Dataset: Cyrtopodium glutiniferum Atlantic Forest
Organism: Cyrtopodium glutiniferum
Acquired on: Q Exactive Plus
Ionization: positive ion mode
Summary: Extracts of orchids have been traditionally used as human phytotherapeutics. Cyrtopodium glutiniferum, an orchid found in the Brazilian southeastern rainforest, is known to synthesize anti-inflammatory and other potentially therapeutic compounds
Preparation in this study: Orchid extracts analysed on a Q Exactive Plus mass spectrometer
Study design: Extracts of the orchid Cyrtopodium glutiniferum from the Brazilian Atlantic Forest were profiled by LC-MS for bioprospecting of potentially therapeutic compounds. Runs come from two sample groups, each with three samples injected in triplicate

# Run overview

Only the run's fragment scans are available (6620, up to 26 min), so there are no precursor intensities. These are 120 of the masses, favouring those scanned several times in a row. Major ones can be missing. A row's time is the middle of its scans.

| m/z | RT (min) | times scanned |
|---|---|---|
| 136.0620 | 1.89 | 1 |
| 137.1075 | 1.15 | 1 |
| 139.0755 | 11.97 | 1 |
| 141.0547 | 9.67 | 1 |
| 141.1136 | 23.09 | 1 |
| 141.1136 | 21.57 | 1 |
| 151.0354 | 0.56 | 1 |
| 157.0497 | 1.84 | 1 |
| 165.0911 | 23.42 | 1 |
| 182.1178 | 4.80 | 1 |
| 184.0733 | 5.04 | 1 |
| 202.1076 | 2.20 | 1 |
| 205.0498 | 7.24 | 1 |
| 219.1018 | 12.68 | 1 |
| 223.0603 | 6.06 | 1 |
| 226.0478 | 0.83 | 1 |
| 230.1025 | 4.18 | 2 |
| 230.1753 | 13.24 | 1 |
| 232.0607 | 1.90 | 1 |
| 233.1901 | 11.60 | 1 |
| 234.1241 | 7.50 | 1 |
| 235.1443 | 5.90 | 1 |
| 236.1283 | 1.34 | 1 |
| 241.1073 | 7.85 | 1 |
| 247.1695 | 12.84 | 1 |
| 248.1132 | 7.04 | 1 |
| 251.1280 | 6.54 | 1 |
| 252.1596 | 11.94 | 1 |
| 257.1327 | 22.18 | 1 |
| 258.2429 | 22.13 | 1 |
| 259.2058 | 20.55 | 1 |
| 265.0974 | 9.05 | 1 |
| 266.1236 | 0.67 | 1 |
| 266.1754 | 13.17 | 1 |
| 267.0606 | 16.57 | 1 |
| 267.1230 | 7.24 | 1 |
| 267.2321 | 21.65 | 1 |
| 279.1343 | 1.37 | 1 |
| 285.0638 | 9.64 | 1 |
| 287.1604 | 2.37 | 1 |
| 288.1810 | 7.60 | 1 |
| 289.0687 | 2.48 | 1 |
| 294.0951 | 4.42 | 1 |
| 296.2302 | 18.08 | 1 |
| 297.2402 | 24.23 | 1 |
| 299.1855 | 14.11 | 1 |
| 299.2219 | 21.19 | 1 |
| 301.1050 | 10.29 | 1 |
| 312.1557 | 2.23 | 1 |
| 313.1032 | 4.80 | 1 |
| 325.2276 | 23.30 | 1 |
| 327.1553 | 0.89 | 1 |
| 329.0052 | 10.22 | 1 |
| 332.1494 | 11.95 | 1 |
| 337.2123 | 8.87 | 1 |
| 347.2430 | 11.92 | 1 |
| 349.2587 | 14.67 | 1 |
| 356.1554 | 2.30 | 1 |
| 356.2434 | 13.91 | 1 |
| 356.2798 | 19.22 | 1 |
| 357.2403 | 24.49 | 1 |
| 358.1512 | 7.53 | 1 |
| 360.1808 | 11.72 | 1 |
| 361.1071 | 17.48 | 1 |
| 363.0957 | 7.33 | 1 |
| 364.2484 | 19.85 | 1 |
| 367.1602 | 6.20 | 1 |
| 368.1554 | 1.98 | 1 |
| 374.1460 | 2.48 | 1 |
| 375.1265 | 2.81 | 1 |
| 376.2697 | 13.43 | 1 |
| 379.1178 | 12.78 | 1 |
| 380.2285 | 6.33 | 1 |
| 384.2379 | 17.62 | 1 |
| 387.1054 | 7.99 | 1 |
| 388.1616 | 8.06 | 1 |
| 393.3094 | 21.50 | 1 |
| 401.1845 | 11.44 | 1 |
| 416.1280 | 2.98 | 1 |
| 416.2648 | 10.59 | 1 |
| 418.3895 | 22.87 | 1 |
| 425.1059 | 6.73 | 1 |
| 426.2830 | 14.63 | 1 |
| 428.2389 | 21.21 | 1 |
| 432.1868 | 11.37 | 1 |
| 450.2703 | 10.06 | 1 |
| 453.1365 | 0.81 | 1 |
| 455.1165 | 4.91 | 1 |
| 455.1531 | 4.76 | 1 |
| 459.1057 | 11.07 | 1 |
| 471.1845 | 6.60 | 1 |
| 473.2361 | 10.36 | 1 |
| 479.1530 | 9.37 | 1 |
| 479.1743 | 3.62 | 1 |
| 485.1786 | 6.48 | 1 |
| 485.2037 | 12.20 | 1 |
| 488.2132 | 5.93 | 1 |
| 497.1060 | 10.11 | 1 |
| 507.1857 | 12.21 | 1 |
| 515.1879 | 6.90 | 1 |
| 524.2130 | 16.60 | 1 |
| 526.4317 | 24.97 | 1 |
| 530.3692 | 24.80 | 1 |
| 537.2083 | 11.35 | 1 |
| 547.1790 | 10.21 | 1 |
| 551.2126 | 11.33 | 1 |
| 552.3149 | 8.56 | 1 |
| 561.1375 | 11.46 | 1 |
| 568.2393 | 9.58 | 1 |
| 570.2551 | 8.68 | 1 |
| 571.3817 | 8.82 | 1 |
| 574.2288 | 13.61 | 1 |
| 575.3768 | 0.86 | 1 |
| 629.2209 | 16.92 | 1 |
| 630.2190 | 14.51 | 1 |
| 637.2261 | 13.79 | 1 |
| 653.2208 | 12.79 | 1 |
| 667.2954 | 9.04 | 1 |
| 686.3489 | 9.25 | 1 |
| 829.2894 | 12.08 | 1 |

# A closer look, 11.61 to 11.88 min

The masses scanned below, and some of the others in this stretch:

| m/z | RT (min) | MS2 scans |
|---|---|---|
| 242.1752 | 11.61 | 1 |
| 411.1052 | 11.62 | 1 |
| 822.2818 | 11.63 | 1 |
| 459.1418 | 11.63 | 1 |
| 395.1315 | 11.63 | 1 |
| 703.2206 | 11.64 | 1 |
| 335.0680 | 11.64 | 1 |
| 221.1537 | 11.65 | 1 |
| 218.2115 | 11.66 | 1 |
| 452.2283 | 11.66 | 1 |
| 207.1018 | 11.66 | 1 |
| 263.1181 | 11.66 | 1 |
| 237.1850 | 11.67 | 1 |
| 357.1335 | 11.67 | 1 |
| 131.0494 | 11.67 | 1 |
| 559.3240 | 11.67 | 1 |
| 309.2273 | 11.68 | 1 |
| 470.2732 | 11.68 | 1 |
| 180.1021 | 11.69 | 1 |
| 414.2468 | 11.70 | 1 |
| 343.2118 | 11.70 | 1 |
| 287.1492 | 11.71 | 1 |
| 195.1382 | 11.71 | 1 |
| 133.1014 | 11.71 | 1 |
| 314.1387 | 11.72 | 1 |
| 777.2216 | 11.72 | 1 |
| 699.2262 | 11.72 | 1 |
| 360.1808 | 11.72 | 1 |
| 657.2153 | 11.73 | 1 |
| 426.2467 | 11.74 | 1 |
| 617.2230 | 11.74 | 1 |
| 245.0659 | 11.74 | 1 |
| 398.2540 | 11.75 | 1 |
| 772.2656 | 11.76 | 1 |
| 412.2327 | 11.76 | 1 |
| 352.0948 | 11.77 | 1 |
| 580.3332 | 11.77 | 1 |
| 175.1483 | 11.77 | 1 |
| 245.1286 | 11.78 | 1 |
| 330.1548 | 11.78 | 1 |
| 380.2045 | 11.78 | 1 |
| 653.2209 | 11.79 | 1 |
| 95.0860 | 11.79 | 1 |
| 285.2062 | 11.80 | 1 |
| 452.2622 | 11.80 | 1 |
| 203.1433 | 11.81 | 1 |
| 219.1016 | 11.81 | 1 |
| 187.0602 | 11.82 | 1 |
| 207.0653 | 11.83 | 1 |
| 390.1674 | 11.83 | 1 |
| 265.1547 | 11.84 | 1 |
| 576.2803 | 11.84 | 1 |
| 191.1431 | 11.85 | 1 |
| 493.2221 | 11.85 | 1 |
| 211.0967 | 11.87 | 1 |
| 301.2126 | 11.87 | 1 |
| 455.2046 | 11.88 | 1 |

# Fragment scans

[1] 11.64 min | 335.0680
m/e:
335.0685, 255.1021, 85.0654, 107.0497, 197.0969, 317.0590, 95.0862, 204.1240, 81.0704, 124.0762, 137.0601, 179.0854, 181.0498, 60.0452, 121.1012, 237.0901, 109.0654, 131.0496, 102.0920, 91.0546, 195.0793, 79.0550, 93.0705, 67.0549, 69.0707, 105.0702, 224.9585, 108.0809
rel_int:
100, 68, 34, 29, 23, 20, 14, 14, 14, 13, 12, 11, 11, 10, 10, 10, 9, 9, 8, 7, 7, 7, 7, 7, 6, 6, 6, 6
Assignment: Best ion formula, uncertain: C18H16KO4+. This ion alone may not settle the call. Confidence 0.66.
Annotated peaks: 335.0685 C18H16KO4+ (precursor); 317.0590 C18H14KO3+; 255.1021 C16H15O3+; 197.0969 C14H13O+; 181.0498 C9H9O4+; 179.0854 C14H11+; 137.0601 C8H9O2+; 131.0496 C9H7O+; 109.0654 C7H9O+; 107.0497 C7H7O+; 105.0702 C8H9+; 95.0862 C7H11+; 93.0705 C7H9+; 91.0546 C7H7+; 85.0654 C5H9O+; 81.0704 C6H9+; 79.0550 C6H7+; 69.0707 C5H9+; 67.0549 C5H7+

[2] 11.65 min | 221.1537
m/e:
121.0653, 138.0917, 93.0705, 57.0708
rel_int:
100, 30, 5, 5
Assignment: The ion is C14H21O2+. Confidence 0.99.
Annotated peaks: 121.0653 C8H9O+; 93.0705 C7H9+; 57.0708 C4H9+

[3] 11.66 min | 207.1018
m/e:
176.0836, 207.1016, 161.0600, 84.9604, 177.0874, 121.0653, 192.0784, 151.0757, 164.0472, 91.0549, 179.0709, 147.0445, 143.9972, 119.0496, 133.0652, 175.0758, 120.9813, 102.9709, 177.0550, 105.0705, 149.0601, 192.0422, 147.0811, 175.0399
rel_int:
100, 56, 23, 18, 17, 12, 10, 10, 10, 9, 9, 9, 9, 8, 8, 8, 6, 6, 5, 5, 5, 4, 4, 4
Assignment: The ion is C12H15O3+. Confidence 1.00.
Annotated peaks: 207.1016 C12H15O3+ (precursor); 192.0784 C11H12O3+•; 179.0709 C10H11O3+; 177.0550 C10H9O3+; 176.0836 C11H12O2+•; 175.0758 C11H11O2+; 161.0600 C10H9O2+; 151.0757 C9H11O2+; 149.0601 C9H9O2+; 147.0811 C10H11O+; 147.0445 C9H7O2+; 133.0652 C9H9O+; 121.0653 C8H9O+; 119.0496 C8H7O+; 105.0705 C8H9+; 91.0549 C7H7+

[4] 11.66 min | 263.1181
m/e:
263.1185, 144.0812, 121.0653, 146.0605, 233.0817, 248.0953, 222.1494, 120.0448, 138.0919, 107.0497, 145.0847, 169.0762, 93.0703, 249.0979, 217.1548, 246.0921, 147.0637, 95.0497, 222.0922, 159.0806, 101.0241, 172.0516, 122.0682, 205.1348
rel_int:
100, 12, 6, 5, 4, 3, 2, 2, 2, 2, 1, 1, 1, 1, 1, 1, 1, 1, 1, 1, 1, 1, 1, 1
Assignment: Ion C17H15N2O+, likely [M+H]+ of C17H14N2O; structure open. Confidence 0.93.
Annotated peaks: 263.1185 C17H15N2O+ (precursor); 248.0953 C16H12N2O+•; 246.0921 C17H12NO+; 222.0922 C15H12NO+; 169.0762 C11H9N2+; 159.0806 C11H11O+; 146.0605 C9H8NO+; 144.0812 C10H10N+; 121.0653 C8H9O+; 120.0448 C7H6NO+; 107.0497 C7H7O+; 95.0497 C6H7O+; 93.0703 C7H9+
Possible structures for C17H14N2O [M+H]+ (probability): 2-(4,9-dihydro-3H-pyrido[3,4-b]indol-1-yl)phenol, Oc1ccccc1C1=NCCc2c1[nH]c1ccccc21, p=0.18; Oc1ccc(C2=NCCc3c2[nH]c2ccccc32)cc1 (in silico), p=0.09; not listed, p=0.73

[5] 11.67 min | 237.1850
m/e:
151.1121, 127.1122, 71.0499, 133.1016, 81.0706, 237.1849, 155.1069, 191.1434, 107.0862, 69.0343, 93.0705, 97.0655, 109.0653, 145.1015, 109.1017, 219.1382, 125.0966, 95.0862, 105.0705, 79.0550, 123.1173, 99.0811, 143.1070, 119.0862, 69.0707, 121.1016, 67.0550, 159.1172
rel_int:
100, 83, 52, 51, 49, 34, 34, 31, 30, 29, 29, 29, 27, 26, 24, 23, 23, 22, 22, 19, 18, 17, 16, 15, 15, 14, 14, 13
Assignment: The ion is C15H25O2+. Confidence 1.00.
Annotated peaks: 237.1849 C15H25O2+ (precursor); 191.1434 C13H19O+; 159.1172 C12H15+; 155.1069 C9H15O2+; 151.1121 C10H15O+; 143.1070 C8H15O2+; 133.1016 C10H13+; 127.1122 C8H15O+; 125.0966 C8H13O+; 123.1173 C9H15+; 121.1016 C9H13+; 119.0862 C9H11+; 109.1017 C8H13+; 109.0653 C7H9O+; 107.0862 C8H11+; 105.0705 C8H9+; 99.0811 C6H11O+; 97.0655 C6H9O+; 95.0862 C7H11+; 93.0705 C7H9+; 81.0706 C6H9+; 79.0550 C6H7+; 71.0499 C4H7O+; 69.0707 C5H9+; 69.0343 C4H5O+; 67.0550 C5H7+

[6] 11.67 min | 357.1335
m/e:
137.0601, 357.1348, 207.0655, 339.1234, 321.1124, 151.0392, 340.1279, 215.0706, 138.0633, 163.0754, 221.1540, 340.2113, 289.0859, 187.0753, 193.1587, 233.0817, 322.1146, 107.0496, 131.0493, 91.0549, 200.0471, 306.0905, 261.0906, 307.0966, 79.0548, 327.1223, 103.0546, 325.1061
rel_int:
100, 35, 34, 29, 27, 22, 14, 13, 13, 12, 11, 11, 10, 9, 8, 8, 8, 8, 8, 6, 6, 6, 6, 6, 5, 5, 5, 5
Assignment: Ion C20H21O6+, likely [M+H]+ of C20H20O6; structure open. Confidence 0.96.
Annotated peaks: 357.1348 C20H21O6+ (precursor); 339.1234 C20H19O5+; 233.0817 C13H13O4+; 215.0706 C13H11O3+; 207.0655 C11H11O4+; 187.0753 C12H11O2+; 163.0754 C10H11O2+; 151.0392 C8H7O3+; 137.0601 C8H9O2+; 131.0493 C9H7O+; 107.0496 C7H7O+; 103.0546 C8H7+; 91.0549 C7H7+; 79.0548 C6H7+

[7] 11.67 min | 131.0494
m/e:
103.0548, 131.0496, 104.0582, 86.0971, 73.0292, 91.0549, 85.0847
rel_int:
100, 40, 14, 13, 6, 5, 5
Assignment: Mass differences fit CO to 103.0548. Low-mass fragments fit 103.0548 C8H7+, 91.0549 C7H7+.

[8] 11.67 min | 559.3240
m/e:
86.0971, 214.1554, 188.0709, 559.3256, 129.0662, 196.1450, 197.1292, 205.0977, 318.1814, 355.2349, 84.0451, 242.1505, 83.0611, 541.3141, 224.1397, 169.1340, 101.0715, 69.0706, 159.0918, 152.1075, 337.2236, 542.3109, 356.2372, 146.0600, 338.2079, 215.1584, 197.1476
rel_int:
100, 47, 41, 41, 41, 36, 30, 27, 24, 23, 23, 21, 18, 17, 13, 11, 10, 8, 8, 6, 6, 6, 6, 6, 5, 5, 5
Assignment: Ion C28H43N6O6+, likely [M+H]+ of C28H42N6O6; structure open. Confidence 0.99.
Annotated peaks: 559.3256 C28H43N6O6+ (precursor); 541.3141 C28H41N6O5+; 355.2349 C17H31N4O4+; 338.2079 C17H28N3O4+; 318.1814 C15H22N6O2+•; 242.1505 C11H20N3O3+; 224.1397 C11H18N3O2+; 214.1554 C10H20N3O2+; 205.0977 C11H13N2O2+; 197.1292 C10H17N2O2+; 196.1450 C10H18N3O+; 188.0709 C11H10NO2+; 169.1340 C9H17N2O+; 159.0918 C10H11N2+; 152.1075 C9H14NO+; 146.0600 C9H8NO+; 129.0662 C5H9N2O2+; 101.0715 C4H9N2O+; 86.0971 C5H12N+; 84.0451 C4H6NO+; 83.0611 C4H7N2+; 69.0706 C5H9+

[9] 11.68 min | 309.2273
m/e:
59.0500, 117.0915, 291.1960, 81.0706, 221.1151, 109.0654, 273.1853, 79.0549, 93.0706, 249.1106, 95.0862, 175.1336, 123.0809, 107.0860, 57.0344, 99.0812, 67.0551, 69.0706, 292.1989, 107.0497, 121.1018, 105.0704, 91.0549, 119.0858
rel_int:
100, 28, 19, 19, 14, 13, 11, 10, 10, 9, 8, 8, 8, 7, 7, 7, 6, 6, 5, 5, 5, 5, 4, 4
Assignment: Ion C15H33O6+, likely [M+H]+ of C15H32O6; structure open. This scan alone may not settle the call. Confidence 0.92.
Annotated peaks: 175.1336 C9H19O3+; 123.0809 C8H11O+; 121.1018 C9H13+; 119.0858 C9H11+; 117.0915 C6H13O2+; 109.0654 C7H9O+; 107.0860 C8H11+; 107.0497 C7H7O+; 105.0704 C8H9+; 99.0812 C6H11O+; 95.0862 C7H11+; 93.0706 C7H9+; 91.0549 C7H7+; 81.0706 C6H9+; 79.0549 C6H7+; 69.0706 C5H9+; 67.0551 C5H7+; 59.0500 C3H7O+; 57.0344 C3H5O+
Possible structures for C15H32O6 [M+H]+ (probability): PPG (5), CC(O)COC(C)COC(C)COC(C)COC(C)CO, p=0.13; not listed, p=0.87

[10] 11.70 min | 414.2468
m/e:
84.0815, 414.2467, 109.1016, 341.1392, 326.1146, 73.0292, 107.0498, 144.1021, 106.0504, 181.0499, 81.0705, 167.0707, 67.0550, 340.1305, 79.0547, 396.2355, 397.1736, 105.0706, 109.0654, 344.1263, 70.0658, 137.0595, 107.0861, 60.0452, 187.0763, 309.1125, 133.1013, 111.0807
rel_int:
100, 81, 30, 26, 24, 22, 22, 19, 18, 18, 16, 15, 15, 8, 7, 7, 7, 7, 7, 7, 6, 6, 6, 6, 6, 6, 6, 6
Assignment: Low-mass fragments fit 144.1021 C7H14NO2+, 133.1013 C10H13+, 111.0807 C7H11O+, 109.1016 C8H13+, 109.0654 C7H9O+, 107.0861 C8H11+, 107.0498 C7H7O+, 106.0504 C3H8NO3+, 105.0706 C8H9+, 84.0815 C5H10N+, 81.0705 C6H9+, 79.0547 C6H7+, 70.0658 C4H8N+, 67.0550 C5H7+. Often a marker: 84.0815 (lysine or pipecolate immonium); isomers are possible.

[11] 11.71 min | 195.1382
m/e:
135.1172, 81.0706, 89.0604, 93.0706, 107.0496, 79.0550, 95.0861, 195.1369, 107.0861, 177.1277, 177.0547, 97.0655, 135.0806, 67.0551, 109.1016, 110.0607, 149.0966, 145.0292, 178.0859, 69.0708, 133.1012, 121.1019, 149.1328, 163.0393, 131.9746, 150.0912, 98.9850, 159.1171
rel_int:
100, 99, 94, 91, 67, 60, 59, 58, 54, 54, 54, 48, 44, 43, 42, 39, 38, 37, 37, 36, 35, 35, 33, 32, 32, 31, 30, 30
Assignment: Mass differences fit H2O to 177.1277, CH2O2 to 149.1328, C2H6O to 149.0966, C2H4O2 to 135.1172. Candidate ion formulas, none certain: C12H19O2+ 0.93. Under C12H19O2+: assigned product ions: 177.1277 C12H17O+, 159.1171 C12H15+, 149.1328 C11H17+, 149.0966 C10H13O+, 135.1172 C10H15+, 135.0806 C9H11O+, 133.1012 C10H13+, 121.1019 C9H13+, 109.1016 C8H13+, 107.0861 C8H11+, 107.0496 C7H7O+, 97.0655 C6H9O+, 95.0861 C7H11+, 93.0706 C7H9+, 81.0706 C6H9+, 79.0550 C6H7+, 69.0708 C5H9+, 67.0551 C5H7+.

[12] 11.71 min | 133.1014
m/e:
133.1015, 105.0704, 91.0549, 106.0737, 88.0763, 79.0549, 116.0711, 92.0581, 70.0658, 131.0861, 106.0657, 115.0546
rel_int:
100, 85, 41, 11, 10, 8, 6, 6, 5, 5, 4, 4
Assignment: The ion is C10H13+. Confidence 1.00. Class: Benzene and substituted derivatives.
Annotated peaks: 133.1015 C10H13+ (precursor); 105.0704 C8H9+; 91.0549 C7H7+; 79.0549 C6H7+

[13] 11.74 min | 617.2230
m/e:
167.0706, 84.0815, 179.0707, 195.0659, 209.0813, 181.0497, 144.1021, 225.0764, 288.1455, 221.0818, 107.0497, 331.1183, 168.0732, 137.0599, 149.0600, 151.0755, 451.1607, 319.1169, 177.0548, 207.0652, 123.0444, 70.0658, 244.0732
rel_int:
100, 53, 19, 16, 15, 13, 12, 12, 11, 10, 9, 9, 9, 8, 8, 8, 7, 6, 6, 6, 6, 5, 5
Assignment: Low-mass fragments fit 144.1021 C7H14NO2+, 123.0444 C7H7O2+, 107.0497 C7H7O+, 84.0815 C5H10N+, 70.0658 C4H8N+. Often a marker: 84.0815 (lysine or pipecolate immonium); isomers are possible.

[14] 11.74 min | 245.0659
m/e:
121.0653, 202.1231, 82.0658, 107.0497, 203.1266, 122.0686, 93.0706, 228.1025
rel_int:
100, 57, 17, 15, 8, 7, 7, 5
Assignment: Low-mass fragments fit 107.0497 C7H7O+, 82.0658 C5H8N+.

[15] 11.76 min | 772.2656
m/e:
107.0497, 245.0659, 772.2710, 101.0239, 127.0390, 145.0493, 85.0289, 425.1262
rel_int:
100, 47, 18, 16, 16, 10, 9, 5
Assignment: Ion C34H46NO19+, likely [M+NH4]+ of C34H42O19; structure open. Confidence 0.86.
Annotated peaks: 772.2710 C34H46NO19+ (precursor); 245.0659 C10H13O7+; 145.0493 C6H9O4+; 127.0390 C6H7O3+; 107.0497 C7H7O+; 101.0239 C4H5O3+; 85.0289 C4H5O2+

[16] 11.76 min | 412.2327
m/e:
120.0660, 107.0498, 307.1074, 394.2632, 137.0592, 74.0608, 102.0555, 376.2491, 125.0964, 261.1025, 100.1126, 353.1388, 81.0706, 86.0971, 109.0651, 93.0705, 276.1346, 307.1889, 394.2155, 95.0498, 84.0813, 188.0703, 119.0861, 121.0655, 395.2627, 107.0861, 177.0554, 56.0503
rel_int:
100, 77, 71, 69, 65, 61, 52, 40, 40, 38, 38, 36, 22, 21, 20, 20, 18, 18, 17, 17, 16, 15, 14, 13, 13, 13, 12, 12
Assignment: Low-mass fragments fit 125.0964 C8H13O+, 121.0655 C8H9O+, 120.0660 C4H10NO3+, 119.0861 C9H11+, 109.0651 C7H9O+, 107.0861 C8H11+, 107.0498 C7H7O+, 102.0555 C4H8NO2+, 100.1126 C6H14N+, 95.0498 C6H7O+, 93.0705 C7H9+, 86.0971 C5H12N+, 84.0813 C5H10N+, 81.0706 C6H9+, 74.0608 C3H8NO+. Often a marker: 86.0971 (leucine or isoleucine immonium), 84.0813 (lysine or pipecolate immonium); isomers are possible.

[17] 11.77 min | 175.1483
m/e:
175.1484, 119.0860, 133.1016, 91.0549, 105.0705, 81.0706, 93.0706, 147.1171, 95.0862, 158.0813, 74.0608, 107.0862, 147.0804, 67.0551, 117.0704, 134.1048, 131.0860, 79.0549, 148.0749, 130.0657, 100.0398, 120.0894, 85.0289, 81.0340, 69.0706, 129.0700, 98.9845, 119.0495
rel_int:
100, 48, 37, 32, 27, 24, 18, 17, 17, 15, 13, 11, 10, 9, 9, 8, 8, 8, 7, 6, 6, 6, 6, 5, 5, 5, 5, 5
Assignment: The ion is C13H19+. Confidence 1.00.
Annotated peaks: 175.1484 C13H19+ (precursor); 147.1171 C11H15+; 133.1016 C10H13+; 131.0860 C10H11+; 119.0860 C9H11+; 117.0704 C9H9+; 107.0862 C8H11+; 105.0705 C8H9+; 95.0862 C7H11+; 93.0706 C7H9+; 91.0549 C7H7+; 81.0706 C6H9+; 79.0549 C6H7+; 69.0706 C5H9+; 67.0551 C5H7+

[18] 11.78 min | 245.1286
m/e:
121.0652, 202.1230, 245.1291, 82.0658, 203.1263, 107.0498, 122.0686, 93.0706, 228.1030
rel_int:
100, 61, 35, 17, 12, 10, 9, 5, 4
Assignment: The ion is C14H17N2O2+. Confidence 0.98.
Annotated peaks: 245.1291 C14H17N2O2+ (precursor); 228.1030 C14H14NO2+; 202.1230 C13H16NO+; 121.0652 C8H9O+; 107.0498 C7H7O+; 93.0706 C7H9+; 82.0658 C5H8N+

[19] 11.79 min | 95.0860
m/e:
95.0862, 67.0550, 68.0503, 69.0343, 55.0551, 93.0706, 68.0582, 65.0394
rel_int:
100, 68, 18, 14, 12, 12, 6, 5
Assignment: The ion is C7H11+. Confidence 1.00.
Annotated peaks: 95.0862 C7H11+ (precursor); 67.0550 C5H7+; 65.0394 C5H5+; 55.0551 C4H7+

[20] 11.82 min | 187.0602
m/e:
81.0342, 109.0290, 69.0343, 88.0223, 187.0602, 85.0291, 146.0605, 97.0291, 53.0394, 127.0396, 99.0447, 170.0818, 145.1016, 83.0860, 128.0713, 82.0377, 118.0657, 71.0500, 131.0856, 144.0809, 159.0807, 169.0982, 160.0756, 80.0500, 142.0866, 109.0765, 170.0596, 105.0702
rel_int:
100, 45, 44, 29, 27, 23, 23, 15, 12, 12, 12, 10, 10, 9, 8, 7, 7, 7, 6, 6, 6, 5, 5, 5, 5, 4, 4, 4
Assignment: The ion is C8H11O5+. Confidence 0.94.
Annotated peaks: 187.0602 C8H11O5+ (precursor); 127.0396 C6H7O3+; 109.0290 C6H5O2+; 99.0447 C5H7O2+; 97.0291 C5H5O2+; 85.0291 C4H5O2+; 81.0342 C5H5O+; 71.0500 C4H7O+; 69.0343 C4H5O+; 53.0394 C4H5+
Possible structures for C8H12O6 [M+H-H2O]+ (probability): CC(=O)OC1C(O)C2COC(O2)C1O, p=0.13; CC(=O)OC1C2OCC(O2)C(O)C1O, p=0.12; not listed, p=0.75

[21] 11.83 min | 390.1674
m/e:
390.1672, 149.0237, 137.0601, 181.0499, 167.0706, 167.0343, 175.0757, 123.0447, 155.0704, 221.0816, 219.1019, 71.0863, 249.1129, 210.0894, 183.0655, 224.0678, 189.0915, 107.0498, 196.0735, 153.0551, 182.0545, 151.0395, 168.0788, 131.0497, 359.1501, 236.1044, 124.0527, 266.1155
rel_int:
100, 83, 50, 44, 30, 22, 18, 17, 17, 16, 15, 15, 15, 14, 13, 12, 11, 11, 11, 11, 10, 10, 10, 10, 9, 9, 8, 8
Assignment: Low-mass fragments fit 153.0551 C8H9O3+, 149.0237 C8H5O3+, 123.0447 C7H7O2+, 107.0498 C7H7O+. Often a marker: 149.0237 (phthalate); isomers are possible. Candidate ion formulas, none certain: C19H24N3O6+ 0.10.

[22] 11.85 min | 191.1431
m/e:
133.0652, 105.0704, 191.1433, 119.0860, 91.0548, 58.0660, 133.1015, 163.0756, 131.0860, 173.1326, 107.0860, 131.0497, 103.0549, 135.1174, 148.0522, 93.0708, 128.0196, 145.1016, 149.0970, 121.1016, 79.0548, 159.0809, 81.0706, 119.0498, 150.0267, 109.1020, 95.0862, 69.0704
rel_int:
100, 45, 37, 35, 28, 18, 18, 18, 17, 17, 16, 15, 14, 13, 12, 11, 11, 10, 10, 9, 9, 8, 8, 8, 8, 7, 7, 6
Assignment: The ion is C13H19O+. Confidence 1.00.
Annotated peaks: 191.1433 C13H19O+ (precursor); 173.1326 C13H17+; 149.0970 C10H13O+; 145.1016 C11H13+; 135.1174 C10H15+; 133.1015 C10H13+; 133.0652 C9H9O+; 131.0860 C10H11+; 121.1016 C9H13+; 119.0860 C9H11+; 119.0498 C8H7O+; 109.1020 C8H13+; 107.0860 C8H11+; 105.0704 C8H9+; 103.0549 C8H7+; 95.0862 C7H11+; 93.0708 C7H9+; 91.0548 C7H7+; 81.0706 C6H9+; 79.0548 C6H7+; 69.0704 C5H9+

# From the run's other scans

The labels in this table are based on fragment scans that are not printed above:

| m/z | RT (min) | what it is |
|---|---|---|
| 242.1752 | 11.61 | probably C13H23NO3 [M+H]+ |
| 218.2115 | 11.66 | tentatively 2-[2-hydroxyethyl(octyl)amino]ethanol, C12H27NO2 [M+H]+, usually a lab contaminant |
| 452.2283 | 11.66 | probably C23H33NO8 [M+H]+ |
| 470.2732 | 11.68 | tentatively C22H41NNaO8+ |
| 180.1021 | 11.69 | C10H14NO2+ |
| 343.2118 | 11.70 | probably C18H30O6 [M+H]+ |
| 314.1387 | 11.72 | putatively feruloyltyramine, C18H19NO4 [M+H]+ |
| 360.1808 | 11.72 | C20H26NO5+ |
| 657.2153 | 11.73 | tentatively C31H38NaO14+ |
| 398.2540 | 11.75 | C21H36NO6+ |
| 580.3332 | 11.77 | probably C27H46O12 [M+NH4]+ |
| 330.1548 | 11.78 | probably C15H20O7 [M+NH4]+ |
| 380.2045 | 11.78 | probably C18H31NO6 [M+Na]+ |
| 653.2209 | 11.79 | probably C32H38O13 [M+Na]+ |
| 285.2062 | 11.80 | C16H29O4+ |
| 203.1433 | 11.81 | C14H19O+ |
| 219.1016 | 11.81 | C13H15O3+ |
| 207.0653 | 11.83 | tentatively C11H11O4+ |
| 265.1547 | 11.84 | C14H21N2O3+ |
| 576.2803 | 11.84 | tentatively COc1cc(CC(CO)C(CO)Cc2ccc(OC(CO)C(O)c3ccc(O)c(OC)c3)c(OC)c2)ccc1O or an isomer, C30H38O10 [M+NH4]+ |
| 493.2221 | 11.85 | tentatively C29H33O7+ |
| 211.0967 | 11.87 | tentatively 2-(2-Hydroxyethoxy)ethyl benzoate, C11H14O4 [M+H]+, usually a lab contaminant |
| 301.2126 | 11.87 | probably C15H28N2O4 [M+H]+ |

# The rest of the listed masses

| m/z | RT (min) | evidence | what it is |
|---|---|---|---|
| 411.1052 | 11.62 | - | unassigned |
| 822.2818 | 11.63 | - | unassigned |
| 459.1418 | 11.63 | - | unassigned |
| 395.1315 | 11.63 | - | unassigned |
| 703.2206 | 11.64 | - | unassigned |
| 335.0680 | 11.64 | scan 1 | tentatively C18H16KO4+ |
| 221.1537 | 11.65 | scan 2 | C14H21O2+ |
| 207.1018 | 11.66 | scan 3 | C12H15O3+ |
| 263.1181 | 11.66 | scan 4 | probably C17H14N2O [M+H]+ |
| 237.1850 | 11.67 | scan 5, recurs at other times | C15H25O2+ (perhaps background, or a peak's tail) |
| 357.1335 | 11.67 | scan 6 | probably C20H20O6 [M+H]+ |
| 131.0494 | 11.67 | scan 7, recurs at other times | unassigned (perhaps background, or a peak's tail) |
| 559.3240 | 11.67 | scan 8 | probably C28H42N6O6 [M+H]+ |
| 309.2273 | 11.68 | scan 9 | probably C15H32O6 [M+H]+ |
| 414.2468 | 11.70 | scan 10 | unassigned |
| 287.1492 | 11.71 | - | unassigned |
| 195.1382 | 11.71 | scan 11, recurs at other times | unassigned (perhaps background, or a peak's tail) |
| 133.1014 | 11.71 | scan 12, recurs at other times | C10H13+ (perhaps background, or a peak's tail) |
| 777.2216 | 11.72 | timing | probably [M+Na]+ of the molecule that gives 772.2656 (C34H42O19) |
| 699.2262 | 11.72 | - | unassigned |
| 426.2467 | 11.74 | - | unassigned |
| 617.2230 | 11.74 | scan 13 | unassigned |
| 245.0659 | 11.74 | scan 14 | unassigned |
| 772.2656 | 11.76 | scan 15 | probably C34H42O19 [M+NH4]+ |
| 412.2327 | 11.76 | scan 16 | unassigned |
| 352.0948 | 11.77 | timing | probably [M+K]+ of the molecule that gives 314.1387 (putatively feruloyltyramine) |
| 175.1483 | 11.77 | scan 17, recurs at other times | C13H19+ (perhaps background, or a peak's tail) |
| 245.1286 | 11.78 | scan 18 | C14H17N2O2+ |
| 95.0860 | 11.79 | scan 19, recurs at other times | C7H11+ (perhaps background, or a peak's tail) |
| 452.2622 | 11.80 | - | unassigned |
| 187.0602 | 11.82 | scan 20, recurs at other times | C8H11O5+ (perhaps background, or a peak's tail) |
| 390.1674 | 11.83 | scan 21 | unassigned |
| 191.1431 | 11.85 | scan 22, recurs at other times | C13H19O+ (perhaps background, or a peak's tail) |
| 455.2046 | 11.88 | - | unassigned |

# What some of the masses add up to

- At 11.72 min, 2 masses probably come from one molecule, putatively feruloyltyramine (C18H19NO4): 314.1387 [M+H]+ and 352.0948 [M+K]+.
- At 11.76 min, 2 masses probably come from one molecule, C34H42O19: 772.2656 [M+NH4]+ and 777.2216 [M+Na]+.